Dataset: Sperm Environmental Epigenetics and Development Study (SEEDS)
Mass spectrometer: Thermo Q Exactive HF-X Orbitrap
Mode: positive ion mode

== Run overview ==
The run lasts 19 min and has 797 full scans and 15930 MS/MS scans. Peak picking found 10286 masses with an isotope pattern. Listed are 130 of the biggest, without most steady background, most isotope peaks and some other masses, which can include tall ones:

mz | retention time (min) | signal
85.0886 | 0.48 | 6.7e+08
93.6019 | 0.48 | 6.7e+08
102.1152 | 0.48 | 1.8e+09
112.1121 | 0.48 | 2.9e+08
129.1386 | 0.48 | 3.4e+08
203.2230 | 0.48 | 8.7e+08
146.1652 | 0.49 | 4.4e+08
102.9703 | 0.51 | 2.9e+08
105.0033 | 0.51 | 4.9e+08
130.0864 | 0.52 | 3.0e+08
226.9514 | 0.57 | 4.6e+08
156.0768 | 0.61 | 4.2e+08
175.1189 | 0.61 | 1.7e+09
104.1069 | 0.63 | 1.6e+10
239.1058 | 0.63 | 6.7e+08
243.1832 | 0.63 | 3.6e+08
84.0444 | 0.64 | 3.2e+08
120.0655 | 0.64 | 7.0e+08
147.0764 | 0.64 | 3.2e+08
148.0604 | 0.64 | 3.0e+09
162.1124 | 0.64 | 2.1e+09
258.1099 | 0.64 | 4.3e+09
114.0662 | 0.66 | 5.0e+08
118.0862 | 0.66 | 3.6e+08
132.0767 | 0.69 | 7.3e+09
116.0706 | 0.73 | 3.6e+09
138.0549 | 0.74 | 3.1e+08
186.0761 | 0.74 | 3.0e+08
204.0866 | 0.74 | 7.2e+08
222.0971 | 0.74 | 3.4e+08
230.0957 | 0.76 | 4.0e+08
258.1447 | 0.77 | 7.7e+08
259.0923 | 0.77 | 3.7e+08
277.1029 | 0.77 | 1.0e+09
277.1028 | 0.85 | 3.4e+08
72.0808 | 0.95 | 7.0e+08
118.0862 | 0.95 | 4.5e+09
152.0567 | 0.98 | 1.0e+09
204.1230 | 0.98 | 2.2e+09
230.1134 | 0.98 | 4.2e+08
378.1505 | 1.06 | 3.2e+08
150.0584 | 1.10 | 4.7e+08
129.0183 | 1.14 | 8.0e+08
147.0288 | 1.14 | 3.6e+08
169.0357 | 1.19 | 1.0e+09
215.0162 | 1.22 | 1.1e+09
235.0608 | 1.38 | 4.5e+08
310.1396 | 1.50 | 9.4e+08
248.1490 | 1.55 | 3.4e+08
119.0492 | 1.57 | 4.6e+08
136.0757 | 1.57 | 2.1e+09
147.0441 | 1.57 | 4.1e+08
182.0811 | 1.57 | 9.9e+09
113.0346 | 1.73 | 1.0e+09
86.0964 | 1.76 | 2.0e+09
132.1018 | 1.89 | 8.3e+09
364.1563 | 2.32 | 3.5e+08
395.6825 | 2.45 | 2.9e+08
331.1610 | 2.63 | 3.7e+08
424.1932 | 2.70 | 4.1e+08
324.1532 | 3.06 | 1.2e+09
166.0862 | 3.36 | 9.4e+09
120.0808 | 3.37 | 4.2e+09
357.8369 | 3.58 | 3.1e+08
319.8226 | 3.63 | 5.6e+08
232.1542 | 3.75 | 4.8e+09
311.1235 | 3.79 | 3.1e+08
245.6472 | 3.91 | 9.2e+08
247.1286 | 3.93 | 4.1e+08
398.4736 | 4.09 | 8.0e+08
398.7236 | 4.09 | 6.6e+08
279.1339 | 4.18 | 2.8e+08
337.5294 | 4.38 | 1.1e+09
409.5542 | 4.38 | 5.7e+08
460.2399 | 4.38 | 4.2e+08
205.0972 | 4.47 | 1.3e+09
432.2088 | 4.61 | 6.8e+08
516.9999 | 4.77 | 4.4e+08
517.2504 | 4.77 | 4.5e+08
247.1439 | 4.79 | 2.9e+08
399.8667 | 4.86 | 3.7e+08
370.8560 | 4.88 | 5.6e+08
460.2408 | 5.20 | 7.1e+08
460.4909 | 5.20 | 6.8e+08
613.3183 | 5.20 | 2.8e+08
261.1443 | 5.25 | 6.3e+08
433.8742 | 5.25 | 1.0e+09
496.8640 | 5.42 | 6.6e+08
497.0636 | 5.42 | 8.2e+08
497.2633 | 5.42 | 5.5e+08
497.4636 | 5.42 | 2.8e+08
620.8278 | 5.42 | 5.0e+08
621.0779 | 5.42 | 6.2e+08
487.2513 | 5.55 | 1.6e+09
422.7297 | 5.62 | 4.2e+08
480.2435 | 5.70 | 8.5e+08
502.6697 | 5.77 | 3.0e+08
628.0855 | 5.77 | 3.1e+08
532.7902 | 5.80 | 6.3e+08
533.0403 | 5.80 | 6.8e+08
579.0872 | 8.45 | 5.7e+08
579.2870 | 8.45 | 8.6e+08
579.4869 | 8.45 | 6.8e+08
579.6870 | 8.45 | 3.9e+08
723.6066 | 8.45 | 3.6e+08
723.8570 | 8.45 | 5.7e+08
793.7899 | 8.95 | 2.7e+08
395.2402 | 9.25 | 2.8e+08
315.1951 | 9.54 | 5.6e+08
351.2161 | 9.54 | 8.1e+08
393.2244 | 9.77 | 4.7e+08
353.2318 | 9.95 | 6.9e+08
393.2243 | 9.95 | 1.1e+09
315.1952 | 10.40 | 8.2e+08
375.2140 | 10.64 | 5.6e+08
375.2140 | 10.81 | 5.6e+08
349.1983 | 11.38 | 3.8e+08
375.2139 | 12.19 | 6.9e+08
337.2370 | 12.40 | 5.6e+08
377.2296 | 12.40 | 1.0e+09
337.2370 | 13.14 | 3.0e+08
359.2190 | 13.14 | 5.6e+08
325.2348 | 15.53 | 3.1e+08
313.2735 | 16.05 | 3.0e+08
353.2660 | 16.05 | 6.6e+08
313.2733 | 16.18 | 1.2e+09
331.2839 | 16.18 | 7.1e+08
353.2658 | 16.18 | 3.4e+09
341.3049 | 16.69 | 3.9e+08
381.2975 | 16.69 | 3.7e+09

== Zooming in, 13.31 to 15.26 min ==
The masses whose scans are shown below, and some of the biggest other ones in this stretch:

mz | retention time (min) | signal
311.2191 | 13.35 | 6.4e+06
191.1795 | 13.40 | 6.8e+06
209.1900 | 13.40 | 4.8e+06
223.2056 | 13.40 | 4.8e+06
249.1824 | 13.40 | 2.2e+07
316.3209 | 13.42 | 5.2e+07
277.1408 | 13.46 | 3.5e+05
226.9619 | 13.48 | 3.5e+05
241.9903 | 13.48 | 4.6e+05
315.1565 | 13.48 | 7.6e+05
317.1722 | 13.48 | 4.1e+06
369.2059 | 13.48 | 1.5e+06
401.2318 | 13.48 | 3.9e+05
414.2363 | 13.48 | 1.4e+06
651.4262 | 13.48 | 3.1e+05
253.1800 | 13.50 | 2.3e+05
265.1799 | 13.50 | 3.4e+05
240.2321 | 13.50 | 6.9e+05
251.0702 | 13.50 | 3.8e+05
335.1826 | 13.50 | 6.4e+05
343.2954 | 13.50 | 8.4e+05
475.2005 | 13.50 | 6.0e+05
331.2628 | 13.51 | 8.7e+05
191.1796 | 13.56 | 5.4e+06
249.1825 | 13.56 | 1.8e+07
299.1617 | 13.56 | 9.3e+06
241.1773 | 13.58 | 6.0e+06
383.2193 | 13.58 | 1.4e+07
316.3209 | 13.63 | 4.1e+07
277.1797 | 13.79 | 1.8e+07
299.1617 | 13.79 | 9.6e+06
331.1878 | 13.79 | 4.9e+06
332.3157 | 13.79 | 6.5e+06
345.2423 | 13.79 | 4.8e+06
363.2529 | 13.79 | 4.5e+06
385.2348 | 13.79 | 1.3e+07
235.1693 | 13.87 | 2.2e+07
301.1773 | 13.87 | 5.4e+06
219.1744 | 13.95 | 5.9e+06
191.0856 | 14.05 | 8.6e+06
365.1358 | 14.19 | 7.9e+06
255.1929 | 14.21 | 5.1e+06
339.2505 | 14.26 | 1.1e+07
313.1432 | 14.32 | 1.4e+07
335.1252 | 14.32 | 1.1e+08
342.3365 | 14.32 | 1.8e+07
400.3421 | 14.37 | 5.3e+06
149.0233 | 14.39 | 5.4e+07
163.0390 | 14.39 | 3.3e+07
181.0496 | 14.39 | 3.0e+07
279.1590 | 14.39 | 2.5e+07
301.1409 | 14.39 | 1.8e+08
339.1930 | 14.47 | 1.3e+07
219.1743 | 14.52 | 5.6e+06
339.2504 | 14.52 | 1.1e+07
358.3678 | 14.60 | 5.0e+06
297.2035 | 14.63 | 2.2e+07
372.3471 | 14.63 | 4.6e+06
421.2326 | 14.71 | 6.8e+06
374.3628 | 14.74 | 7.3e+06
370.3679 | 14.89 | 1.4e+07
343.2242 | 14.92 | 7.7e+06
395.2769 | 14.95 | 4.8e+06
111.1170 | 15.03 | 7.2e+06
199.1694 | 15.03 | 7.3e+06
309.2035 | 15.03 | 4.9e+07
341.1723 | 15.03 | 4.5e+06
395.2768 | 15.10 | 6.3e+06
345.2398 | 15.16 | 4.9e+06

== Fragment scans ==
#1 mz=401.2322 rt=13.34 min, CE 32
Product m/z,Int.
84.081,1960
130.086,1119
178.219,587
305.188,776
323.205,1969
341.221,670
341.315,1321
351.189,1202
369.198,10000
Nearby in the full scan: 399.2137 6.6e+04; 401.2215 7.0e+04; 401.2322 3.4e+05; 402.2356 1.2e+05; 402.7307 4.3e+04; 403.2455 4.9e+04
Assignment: Low-mass fragments fit 130.086 C6H12NO2+, 84.081 C5H10N+. Formula: undetermined. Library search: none.

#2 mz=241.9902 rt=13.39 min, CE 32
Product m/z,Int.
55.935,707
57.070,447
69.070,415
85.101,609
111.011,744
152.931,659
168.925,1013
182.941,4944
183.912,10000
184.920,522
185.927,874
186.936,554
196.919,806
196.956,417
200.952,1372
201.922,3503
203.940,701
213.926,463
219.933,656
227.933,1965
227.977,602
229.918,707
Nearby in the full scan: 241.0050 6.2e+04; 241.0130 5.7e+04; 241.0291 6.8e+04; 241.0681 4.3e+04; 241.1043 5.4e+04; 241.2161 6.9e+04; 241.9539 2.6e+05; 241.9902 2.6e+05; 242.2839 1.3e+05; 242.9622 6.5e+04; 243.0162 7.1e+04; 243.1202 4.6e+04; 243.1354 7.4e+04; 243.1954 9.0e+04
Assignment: Reads as inorganic or metal-containing ion. Estimated probability 0.80. The spectrum may be mixed.

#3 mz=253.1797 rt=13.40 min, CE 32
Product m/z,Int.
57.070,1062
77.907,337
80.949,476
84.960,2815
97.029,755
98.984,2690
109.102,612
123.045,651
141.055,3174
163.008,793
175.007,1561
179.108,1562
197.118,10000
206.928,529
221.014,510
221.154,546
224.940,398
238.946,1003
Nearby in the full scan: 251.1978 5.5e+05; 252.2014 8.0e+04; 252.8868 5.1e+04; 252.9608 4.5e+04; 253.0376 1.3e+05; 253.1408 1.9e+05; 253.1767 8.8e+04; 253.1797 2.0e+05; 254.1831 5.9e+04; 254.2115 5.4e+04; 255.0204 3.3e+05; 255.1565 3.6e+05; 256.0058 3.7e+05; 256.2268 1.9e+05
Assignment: Tentative composition C15H25O3+. Estimated probability 0.66. The spectrum may be mixed.
Peak formulas, by exact mass: 221.154: C14H21O2+ (loss of CH4O) | 197.118: C11H17O3+ (loss of C4H8) | 141.055: C7H9O3+ (loss of C8H16) | 123.045: C7H7O2+ (loss of C8H18O) | 97.029: C5H5O2+ (loss of C10H20O) | 57.070: C4H9+ (loss of C11H16O3)

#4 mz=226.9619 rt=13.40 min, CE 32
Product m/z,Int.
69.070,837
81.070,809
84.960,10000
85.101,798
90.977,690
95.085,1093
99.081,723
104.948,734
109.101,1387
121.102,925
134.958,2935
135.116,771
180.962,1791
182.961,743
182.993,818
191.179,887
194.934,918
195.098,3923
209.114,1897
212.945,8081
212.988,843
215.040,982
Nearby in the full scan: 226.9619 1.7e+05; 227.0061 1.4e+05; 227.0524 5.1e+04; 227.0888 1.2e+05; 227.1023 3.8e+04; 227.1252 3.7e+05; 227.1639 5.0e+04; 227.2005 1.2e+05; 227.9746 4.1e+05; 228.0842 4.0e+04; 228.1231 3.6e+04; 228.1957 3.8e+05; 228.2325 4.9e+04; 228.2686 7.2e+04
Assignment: Formula: undetermined. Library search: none. The spectrum may be mixed.

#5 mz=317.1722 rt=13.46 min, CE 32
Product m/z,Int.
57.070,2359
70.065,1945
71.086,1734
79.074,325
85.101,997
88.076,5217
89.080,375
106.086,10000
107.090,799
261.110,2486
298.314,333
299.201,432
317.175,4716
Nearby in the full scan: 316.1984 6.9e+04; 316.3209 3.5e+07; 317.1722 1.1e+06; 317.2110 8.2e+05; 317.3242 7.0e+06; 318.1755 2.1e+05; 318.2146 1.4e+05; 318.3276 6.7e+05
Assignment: Low-mass fragments fit 106.086 C4H12NO2+, 88.076 C4H10NO+, 85.101 C6H13+, 71.086 C5H11+, 70.065 C4H8N+, 57.070 C4H9+. Formula: undetermined. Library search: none. The spectrum may be mixed.

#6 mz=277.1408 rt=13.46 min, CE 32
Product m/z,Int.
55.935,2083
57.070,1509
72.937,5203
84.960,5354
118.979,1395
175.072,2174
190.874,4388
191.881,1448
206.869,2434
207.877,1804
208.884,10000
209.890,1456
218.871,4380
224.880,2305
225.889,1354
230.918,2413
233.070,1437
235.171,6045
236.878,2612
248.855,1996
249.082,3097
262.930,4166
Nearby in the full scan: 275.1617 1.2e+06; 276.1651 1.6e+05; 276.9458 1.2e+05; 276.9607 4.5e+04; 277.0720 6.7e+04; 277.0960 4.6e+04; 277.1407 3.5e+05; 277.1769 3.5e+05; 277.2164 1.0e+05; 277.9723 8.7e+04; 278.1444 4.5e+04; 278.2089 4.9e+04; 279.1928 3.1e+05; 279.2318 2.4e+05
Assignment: Reads as inorganic or metal-containing ion. Estimated probability 0.80. The spectrum may be mixed.

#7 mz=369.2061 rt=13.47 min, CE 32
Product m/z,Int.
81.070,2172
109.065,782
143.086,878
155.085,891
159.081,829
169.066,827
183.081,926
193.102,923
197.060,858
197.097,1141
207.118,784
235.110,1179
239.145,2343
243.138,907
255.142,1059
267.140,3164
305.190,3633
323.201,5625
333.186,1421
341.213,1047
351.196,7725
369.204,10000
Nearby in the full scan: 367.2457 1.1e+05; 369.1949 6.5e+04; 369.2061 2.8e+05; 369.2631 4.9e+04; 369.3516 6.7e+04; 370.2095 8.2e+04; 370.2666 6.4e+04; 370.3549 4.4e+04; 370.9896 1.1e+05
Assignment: Tentative composition C23H29O4+. Estimated probability 0.82.
Peak formulas, by exact mass: 369.204: precursor | 351.196: C23H27O3+ (loss of H2O) | 333.186: C23H25O2+ (loss of 2 H2O) | 323.201: C22H27O2+ (loss of CH2O2) | 305.190: C22H25O+ (loss of CH2O2 + H2O) | 243.138: C16H19O2+ (loss of C7H10O2) | 197.060: C13H9O2+ (loss of C10H20O2) | 193.102: C15H13+ (loss of C8H16O4) | 183.081: C13H11O+ (loss of C10H18O3) | 169.066: C12H9O+ | 159.081: C11H11O+ | 155.085: C12H11+ | 143.086: C11H11+ | 109.065: C7H9O+ | 81.070: C6H9+

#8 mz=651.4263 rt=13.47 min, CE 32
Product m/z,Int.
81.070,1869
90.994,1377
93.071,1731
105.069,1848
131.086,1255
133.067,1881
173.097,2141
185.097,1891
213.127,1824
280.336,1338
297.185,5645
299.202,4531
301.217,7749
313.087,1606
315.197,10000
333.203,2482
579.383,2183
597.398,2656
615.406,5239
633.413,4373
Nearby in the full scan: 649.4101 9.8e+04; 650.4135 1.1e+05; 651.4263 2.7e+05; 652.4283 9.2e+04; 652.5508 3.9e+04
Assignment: Losses from the precursor: 2 H2O to 615.406. Low-mass fragments fit 105.069 C8H9+, 93.071 C7H9+, 81.070 C6H9+. Formula: undetermined. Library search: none.

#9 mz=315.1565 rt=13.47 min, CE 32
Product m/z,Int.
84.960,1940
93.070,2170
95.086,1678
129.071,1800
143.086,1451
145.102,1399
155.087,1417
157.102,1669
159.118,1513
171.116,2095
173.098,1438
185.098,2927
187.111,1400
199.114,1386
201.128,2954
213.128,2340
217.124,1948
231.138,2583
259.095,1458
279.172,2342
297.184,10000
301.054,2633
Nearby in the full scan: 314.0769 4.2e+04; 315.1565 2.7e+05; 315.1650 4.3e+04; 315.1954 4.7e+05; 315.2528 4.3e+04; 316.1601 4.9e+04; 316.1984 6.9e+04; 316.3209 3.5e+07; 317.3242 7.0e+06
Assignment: Low-mass fragments fit 157.102 C12H13+, 145.102 C11H13+, 95.086 C7H11+, 93.070 C7H9+. Formula: undetermined. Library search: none. The spectrum may be mixed.

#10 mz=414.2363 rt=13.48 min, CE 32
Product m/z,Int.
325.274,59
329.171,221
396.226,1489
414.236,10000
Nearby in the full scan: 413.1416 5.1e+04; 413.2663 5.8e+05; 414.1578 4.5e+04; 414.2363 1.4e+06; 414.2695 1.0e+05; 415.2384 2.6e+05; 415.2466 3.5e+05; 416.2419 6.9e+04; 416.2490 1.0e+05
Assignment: Likely formula C21H33N3O4 ([M+Na]+, ion C21H33N3NaO4+). Another ion of the same compound would help confirm this. Estimated probability 0.70.
Peak formulas, by exact mass: 414.236: precursor | 396.226: C21H31N3NaO3+ (loss of H2O) | 329.171: C16H24N3NaO3+•

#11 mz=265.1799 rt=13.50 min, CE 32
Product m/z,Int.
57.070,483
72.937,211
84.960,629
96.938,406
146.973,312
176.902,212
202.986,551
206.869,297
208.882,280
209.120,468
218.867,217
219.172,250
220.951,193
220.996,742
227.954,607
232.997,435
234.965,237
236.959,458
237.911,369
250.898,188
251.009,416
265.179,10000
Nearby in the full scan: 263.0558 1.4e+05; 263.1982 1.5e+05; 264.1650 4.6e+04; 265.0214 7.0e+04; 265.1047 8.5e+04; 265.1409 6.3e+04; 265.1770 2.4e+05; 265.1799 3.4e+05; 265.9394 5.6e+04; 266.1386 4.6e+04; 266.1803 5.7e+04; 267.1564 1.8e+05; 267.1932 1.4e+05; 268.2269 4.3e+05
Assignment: Tentative composition C16H25O3+. This spectrum alone may not be enough to confirm it. The spectrum may be mixed.

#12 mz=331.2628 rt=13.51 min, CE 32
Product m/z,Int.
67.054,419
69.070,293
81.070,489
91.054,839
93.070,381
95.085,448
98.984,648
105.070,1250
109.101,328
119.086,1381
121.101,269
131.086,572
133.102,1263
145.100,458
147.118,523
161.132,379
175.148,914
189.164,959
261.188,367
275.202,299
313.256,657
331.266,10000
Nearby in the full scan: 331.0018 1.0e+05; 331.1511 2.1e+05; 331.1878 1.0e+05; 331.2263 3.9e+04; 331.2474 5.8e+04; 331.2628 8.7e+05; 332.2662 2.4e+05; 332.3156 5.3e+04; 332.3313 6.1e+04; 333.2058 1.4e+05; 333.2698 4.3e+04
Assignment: Level 3: C22H34O2 | [M+H]+ | FA 22:5 or isomer. Could also be FA 20:5 ethyl ester.
Peak formulas, by exact mass: 331.266: precursor | 275.202: C18H27O2+ (loss of C4H8) | 189.164: C14H21+ (loss of C8H14O2) | 175.148: C13H19+ (loss of C9H16O2) | 161.132: C12H17+ (loss of C10H18O2) | 147.118: C11H15+ (loss of C11H20O2) | 145.100: C11H13+ (loss of C11H22O2) | 133.102: C10H13+ (loss of C12H22O2) | 131.086: C10H11+ | 121.101: C9H13+ | 119.086: C9H11+ | 109.101: C8H13+ | 105.070: C8H9+ | 95.085: C7H11+ | 93.070: C7H9+ | 91.054: C7H7+ | 81.070: C6H9+

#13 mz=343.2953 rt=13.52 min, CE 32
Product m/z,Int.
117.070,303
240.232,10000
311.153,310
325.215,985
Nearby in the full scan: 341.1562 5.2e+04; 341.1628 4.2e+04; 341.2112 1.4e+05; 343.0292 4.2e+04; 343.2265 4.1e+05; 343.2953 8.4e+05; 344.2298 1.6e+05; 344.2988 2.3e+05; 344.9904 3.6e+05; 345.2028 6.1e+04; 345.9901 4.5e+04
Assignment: Formula C19H39N2O3, ion [M]+. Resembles Lauramidopropyl betaine (CCCCCCCCCCCC(=O)NCCC[N+](C)(C)CC(=O)O) but not peak for peak; possibly an isomer. Chain isomers are possible.
Peak formulas, by exact mass: 240.232: C15H30NO+ (loss of C4H9NO2)

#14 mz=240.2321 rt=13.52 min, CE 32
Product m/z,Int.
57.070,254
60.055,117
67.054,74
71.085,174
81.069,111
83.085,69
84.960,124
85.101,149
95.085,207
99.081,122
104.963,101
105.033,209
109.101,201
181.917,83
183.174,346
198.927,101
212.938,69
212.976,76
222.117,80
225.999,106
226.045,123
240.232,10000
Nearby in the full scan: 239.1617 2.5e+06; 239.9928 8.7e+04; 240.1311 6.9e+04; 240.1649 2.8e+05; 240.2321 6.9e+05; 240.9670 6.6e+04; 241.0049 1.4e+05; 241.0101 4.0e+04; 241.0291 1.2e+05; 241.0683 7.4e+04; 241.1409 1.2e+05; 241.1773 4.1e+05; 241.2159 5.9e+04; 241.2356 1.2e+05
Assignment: Tentative composition C15H30NO+. Estimated probability 0.78.
Peak formulas, by exact mass: 240.232: precursor | 183.174: C12H23O+ (loss of C3H7N) | 109.101: C8H13+ (loss of C7H17NO) | 99.081: C6H11O+ (loss of C9H19N) | 95.085: C7H11+ (loss of C8H19NO) | 85.101: C6H13+ (loss of C9H17NO) | 83.085: C6H11+ (loss of C9H19NO) | 81.069: C6H9+ (loss of C9H21NO) | 71.085: C5H11+ (loss of C10H19NO) | 67.054: C5H7+ (loss of C10H23NO) | 57.070: C4H9+ (loss of C11H21NO)

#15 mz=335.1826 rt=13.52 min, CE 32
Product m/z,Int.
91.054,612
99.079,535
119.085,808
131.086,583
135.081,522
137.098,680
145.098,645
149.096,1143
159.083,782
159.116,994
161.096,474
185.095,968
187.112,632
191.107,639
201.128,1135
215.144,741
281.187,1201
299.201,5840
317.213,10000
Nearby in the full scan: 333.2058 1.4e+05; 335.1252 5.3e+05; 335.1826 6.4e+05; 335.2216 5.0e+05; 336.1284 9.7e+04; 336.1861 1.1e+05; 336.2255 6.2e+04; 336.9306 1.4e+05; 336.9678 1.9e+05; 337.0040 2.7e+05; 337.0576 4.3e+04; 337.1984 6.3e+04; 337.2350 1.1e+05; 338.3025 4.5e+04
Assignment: Tentative composition C17H28NaO5+. This spectrum alone may not be enough to confirm it. The spectrum may be mixed.

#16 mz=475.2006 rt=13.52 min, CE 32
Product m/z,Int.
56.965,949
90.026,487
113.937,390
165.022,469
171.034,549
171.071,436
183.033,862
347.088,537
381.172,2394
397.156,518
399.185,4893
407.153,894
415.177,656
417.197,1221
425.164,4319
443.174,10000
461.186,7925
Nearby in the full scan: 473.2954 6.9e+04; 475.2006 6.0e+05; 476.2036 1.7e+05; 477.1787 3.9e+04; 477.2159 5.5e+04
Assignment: Losses from the precursor: CH4O to 443.174. Candidate ion formulas, none certain: C23H31N4O5S+ 0.11. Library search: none.

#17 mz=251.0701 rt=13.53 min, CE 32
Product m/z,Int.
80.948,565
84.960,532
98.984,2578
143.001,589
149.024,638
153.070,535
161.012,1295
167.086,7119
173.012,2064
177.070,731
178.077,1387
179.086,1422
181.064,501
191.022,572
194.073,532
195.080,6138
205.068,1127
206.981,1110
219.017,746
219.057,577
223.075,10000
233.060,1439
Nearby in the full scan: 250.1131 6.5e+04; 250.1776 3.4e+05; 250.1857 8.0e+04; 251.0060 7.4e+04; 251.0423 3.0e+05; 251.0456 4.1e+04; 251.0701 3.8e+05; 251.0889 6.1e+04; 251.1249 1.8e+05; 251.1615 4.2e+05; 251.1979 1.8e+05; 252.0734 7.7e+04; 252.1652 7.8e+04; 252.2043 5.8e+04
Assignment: Likely formula C16H10O3 ([M+H]+, ion C16H11O3+). Estimated probability 0.90. The spectrum may be mixed.
Peak formulas, by exact mass: 233.060: C16H9O2+ (loss of H2O) | 223.075: C15H11O2+ (loss of CO) | 195.080: C14H11O+ (loss of C2O2) | 179.086: C14H11+ (loss of C2O3) | 178.077: C14H10+• | 177.070: C14H9+ (loss of C2H2O3) | 167.086: C13H11+ (loss of C3O3) | 153.070: C12H9+ (loss of C4H2O3) | 149.024: C8H5O3+ (loss of C8H6)

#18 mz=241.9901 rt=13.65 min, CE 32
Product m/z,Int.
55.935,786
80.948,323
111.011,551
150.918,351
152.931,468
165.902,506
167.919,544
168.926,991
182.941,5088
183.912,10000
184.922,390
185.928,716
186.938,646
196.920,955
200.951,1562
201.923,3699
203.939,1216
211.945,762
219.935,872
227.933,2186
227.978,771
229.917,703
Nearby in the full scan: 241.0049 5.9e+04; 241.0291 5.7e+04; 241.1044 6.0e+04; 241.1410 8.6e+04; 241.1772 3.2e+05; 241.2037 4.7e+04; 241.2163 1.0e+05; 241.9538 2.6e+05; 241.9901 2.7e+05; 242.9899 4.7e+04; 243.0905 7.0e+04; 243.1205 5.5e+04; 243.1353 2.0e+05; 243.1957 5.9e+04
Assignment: Reads as inorganic or metal-containing ion. Estimated probability 0.80. The spectrum may be mixed.

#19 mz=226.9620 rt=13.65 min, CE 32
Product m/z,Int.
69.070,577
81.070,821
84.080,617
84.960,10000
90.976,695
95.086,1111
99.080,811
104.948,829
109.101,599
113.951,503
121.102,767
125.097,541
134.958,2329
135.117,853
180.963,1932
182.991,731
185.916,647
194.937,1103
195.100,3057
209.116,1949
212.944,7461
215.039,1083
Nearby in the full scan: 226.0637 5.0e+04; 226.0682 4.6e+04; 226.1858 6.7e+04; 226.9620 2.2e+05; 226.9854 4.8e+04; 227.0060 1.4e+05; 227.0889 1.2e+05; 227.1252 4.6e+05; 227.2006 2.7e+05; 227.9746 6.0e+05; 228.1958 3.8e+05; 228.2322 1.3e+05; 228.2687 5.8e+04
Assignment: Formula: undetermined. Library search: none. The spectrum may be mixed.

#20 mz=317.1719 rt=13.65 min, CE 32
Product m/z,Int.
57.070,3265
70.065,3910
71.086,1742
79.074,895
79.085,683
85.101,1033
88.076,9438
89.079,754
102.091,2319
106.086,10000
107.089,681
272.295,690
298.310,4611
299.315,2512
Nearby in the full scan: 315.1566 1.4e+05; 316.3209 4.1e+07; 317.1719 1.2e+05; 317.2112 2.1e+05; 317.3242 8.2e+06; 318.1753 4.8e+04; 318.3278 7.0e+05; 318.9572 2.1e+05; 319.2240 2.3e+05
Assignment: Low-mass fragments fit 106.086 C4H12NO2+, 102.091 C5H12NO+, 88.076 C4H10NO+, 71.086 C5H11+, 70.065 C4H8N+, 57.070 C4H9+. Formula: undetermined. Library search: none. The spectrum may be mixed.

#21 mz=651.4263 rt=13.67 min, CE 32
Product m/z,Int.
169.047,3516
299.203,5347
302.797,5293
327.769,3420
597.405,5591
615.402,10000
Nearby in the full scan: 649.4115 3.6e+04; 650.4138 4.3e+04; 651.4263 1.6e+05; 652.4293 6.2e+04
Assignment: Tentative composition C40H59O7+. Another ion of the same compound would help confirm this. Much of the strong signal is not assigned to this ion.

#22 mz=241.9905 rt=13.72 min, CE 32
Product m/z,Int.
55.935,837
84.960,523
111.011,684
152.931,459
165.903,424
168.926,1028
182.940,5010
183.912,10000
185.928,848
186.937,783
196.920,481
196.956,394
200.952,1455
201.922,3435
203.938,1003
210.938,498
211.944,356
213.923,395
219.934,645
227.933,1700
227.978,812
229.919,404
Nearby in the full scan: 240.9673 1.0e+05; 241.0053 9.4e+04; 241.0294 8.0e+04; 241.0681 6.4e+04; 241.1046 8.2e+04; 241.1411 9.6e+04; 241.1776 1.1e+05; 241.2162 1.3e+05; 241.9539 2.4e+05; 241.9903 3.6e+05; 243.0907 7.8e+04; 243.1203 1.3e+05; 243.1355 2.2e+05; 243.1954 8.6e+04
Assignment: Reads as inorganic or metal-containing ion. Estimated probability 0.80.

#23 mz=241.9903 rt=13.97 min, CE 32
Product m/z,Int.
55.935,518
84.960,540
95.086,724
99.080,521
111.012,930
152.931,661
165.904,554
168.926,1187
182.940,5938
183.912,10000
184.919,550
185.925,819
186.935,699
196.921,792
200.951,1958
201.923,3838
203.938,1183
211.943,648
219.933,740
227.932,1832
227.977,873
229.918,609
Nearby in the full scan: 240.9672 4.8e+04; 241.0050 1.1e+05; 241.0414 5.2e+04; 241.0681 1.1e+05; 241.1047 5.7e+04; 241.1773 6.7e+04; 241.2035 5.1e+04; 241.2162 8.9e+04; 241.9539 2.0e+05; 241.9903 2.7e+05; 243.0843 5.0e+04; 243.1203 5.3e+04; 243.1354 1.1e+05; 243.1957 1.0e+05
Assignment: Reads as inorganic or metal-containing ion. Estimated probability 0.80. The spectrum may be mixed.

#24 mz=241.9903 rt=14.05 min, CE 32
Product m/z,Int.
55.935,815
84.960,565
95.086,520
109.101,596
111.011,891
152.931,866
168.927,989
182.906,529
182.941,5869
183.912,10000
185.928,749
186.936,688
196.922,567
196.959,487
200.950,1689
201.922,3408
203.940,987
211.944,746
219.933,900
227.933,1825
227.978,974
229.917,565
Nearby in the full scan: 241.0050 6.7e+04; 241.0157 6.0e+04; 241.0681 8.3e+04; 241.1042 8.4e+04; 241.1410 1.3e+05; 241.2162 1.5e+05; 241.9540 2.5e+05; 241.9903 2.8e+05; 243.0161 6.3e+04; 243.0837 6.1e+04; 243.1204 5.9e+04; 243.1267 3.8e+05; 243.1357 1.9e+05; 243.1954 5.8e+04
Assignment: Reads as inorganic or metal-containing ion. Estimated probability 0.80.

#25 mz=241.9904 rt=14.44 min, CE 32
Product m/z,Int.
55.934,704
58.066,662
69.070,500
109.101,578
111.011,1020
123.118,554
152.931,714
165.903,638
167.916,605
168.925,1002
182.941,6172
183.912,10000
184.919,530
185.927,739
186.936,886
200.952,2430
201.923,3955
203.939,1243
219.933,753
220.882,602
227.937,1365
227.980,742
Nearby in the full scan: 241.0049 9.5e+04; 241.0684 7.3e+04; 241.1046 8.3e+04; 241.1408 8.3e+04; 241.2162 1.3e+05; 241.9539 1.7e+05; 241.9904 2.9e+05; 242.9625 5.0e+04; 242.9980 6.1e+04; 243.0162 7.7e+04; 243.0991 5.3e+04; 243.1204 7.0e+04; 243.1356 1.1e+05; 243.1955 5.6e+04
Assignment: Reads as inorganic or metal-containing ion. Estimated probability 0.80.

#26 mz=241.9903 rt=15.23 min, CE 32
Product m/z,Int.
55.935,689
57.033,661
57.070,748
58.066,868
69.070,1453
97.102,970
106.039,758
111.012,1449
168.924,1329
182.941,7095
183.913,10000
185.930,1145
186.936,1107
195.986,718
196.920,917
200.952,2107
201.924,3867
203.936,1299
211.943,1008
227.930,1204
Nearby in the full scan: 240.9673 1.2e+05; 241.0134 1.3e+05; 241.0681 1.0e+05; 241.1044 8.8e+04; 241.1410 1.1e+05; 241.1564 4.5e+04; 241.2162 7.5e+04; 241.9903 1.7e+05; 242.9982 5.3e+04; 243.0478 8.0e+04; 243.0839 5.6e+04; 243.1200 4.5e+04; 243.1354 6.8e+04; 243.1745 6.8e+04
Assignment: Reads as inorganic or metal-containing ion. Estimated probability 0.80.

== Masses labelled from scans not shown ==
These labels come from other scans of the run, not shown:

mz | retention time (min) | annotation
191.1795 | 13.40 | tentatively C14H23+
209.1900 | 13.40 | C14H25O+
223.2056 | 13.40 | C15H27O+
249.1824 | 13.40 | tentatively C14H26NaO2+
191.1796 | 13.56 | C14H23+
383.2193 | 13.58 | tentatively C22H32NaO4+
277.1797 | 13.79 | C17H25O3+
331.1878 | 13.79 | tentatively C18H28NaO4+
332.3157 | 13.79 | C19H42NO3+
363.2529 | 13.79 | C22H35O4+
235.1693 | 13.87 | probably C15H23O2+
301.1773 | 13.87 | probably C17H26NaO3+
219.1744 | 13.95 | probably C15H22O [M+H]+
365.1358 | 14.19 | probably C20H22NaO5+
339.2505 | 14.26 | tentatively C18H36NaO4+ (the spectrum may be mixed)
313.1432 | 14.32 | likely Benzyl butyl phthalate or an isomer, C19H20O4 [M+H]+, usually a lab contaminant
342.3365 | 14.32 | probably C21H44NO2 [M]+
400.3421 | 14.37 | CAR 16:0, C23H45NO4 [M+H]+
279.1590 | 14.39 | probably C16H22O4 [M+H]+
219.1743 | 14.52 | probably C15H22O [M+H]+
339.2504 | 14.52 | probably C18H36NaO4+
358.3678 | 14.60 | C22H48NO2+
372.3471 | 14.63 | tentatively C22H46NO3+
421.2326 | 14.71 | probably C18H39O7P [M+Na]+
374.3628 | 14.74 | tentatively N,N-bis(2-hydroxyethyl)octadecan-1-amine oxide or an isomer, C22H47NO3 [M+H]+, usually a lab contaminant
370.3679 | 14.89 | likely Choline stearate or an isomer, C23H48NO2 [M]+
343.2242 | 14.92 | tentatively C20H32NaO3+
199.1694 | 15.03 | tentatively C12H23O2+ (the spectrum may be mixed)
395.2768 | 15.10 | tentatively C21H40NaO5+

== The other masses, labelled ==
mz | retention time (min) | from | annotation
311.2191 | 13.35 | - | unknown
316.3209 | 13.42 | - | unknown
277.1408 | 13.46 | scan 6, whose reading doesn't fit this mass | unknown
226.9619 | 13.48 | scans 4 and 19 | unknown
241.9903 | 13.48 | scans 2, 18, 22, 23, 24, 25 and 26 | probably an inorganic or metal-containing ion
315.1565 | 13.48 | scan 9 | unknown
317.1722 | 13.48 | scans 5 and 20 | unknown
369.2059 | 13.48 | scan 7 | tentatively C23H29O4+
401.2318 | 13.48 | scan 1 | unknown
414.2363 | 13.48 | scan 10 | probably C21H33N3O4 [M+Na]+
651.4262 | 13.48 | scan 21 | tentatively C40H59O7+ (the spectrum may be mixed)
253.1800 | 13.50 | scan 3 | tentatively C15H25O3+ (the spectrum may be mixed)
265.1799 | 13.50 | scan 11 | tentatively C16H25O3+ (the spectrum may be mixed)
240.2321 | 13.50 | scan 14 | tentatively C15H30NO+
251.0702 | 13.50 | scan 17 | probably C16H10O3 [M+H]+ (the spectrum may be mixed)
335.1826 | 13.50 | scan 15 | tentatively C17H28NaO5+ (the spectrum may be mixed)
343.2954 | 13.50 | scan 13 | tentatively Lauramidopropyl betaine or an isomer, C19H39N2O3 [M]+, usually a lab contaminant
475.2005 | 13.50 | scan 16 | unknown
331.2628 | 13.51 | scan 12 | tentatively FA 22:5 or an isomer, C22H34O2 [M+H]+
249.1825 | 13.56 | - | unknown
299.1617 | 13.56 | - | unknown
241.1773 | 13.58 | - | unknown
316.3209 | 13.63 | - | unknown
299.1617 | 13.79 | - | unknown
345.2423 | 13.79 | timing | probably [M+H-H2O]+ of the molecule that gives 363.2529 (C22H34O4)
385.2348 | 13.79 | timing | probably [M+Na]+ of the molecule that gives 363.2529 (C22H34O4)
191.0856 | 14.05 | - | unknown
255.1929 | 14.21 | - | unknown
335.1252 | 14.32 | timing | probably [M+Na]+ of the molecule that gives 313.1432 (likely Benzyl butyl phthalate or an isomer), usually a lab contaminant
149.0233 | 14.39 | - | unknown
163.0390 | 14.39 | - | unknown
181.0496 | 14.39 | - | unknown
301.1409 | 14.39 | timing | probably [M+Na]+ of the molecule that gives 279.1590 (C16H22O4)
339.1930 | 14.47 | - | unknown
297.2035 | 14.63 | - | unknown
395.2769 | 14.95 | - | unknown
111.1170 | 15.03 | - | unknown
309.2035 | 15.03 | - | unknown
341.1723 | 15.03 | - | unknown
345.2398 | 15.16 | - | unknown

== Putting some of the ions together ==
- At 13.79 min, 3 masses probably come from one molecule, C22H34O4: 363.2529 [M+H]+, 385.2348 [M+Na]+ and 345.2423 [M+H-H2O]+.
- At 14.32 min, 2 masses probably come from one molecule, likely Benzyl butyl phthalate or an isomer (C19H20O4), usually a lab contaminant: 313.1432 [M+H]+ and 335.1252 [M+Na]+.
- At 14.39 min, 2 masses probably come from one molecule, C16H22O4: 279.1590 [M+H]+ and 301.1409 [M+Na]+.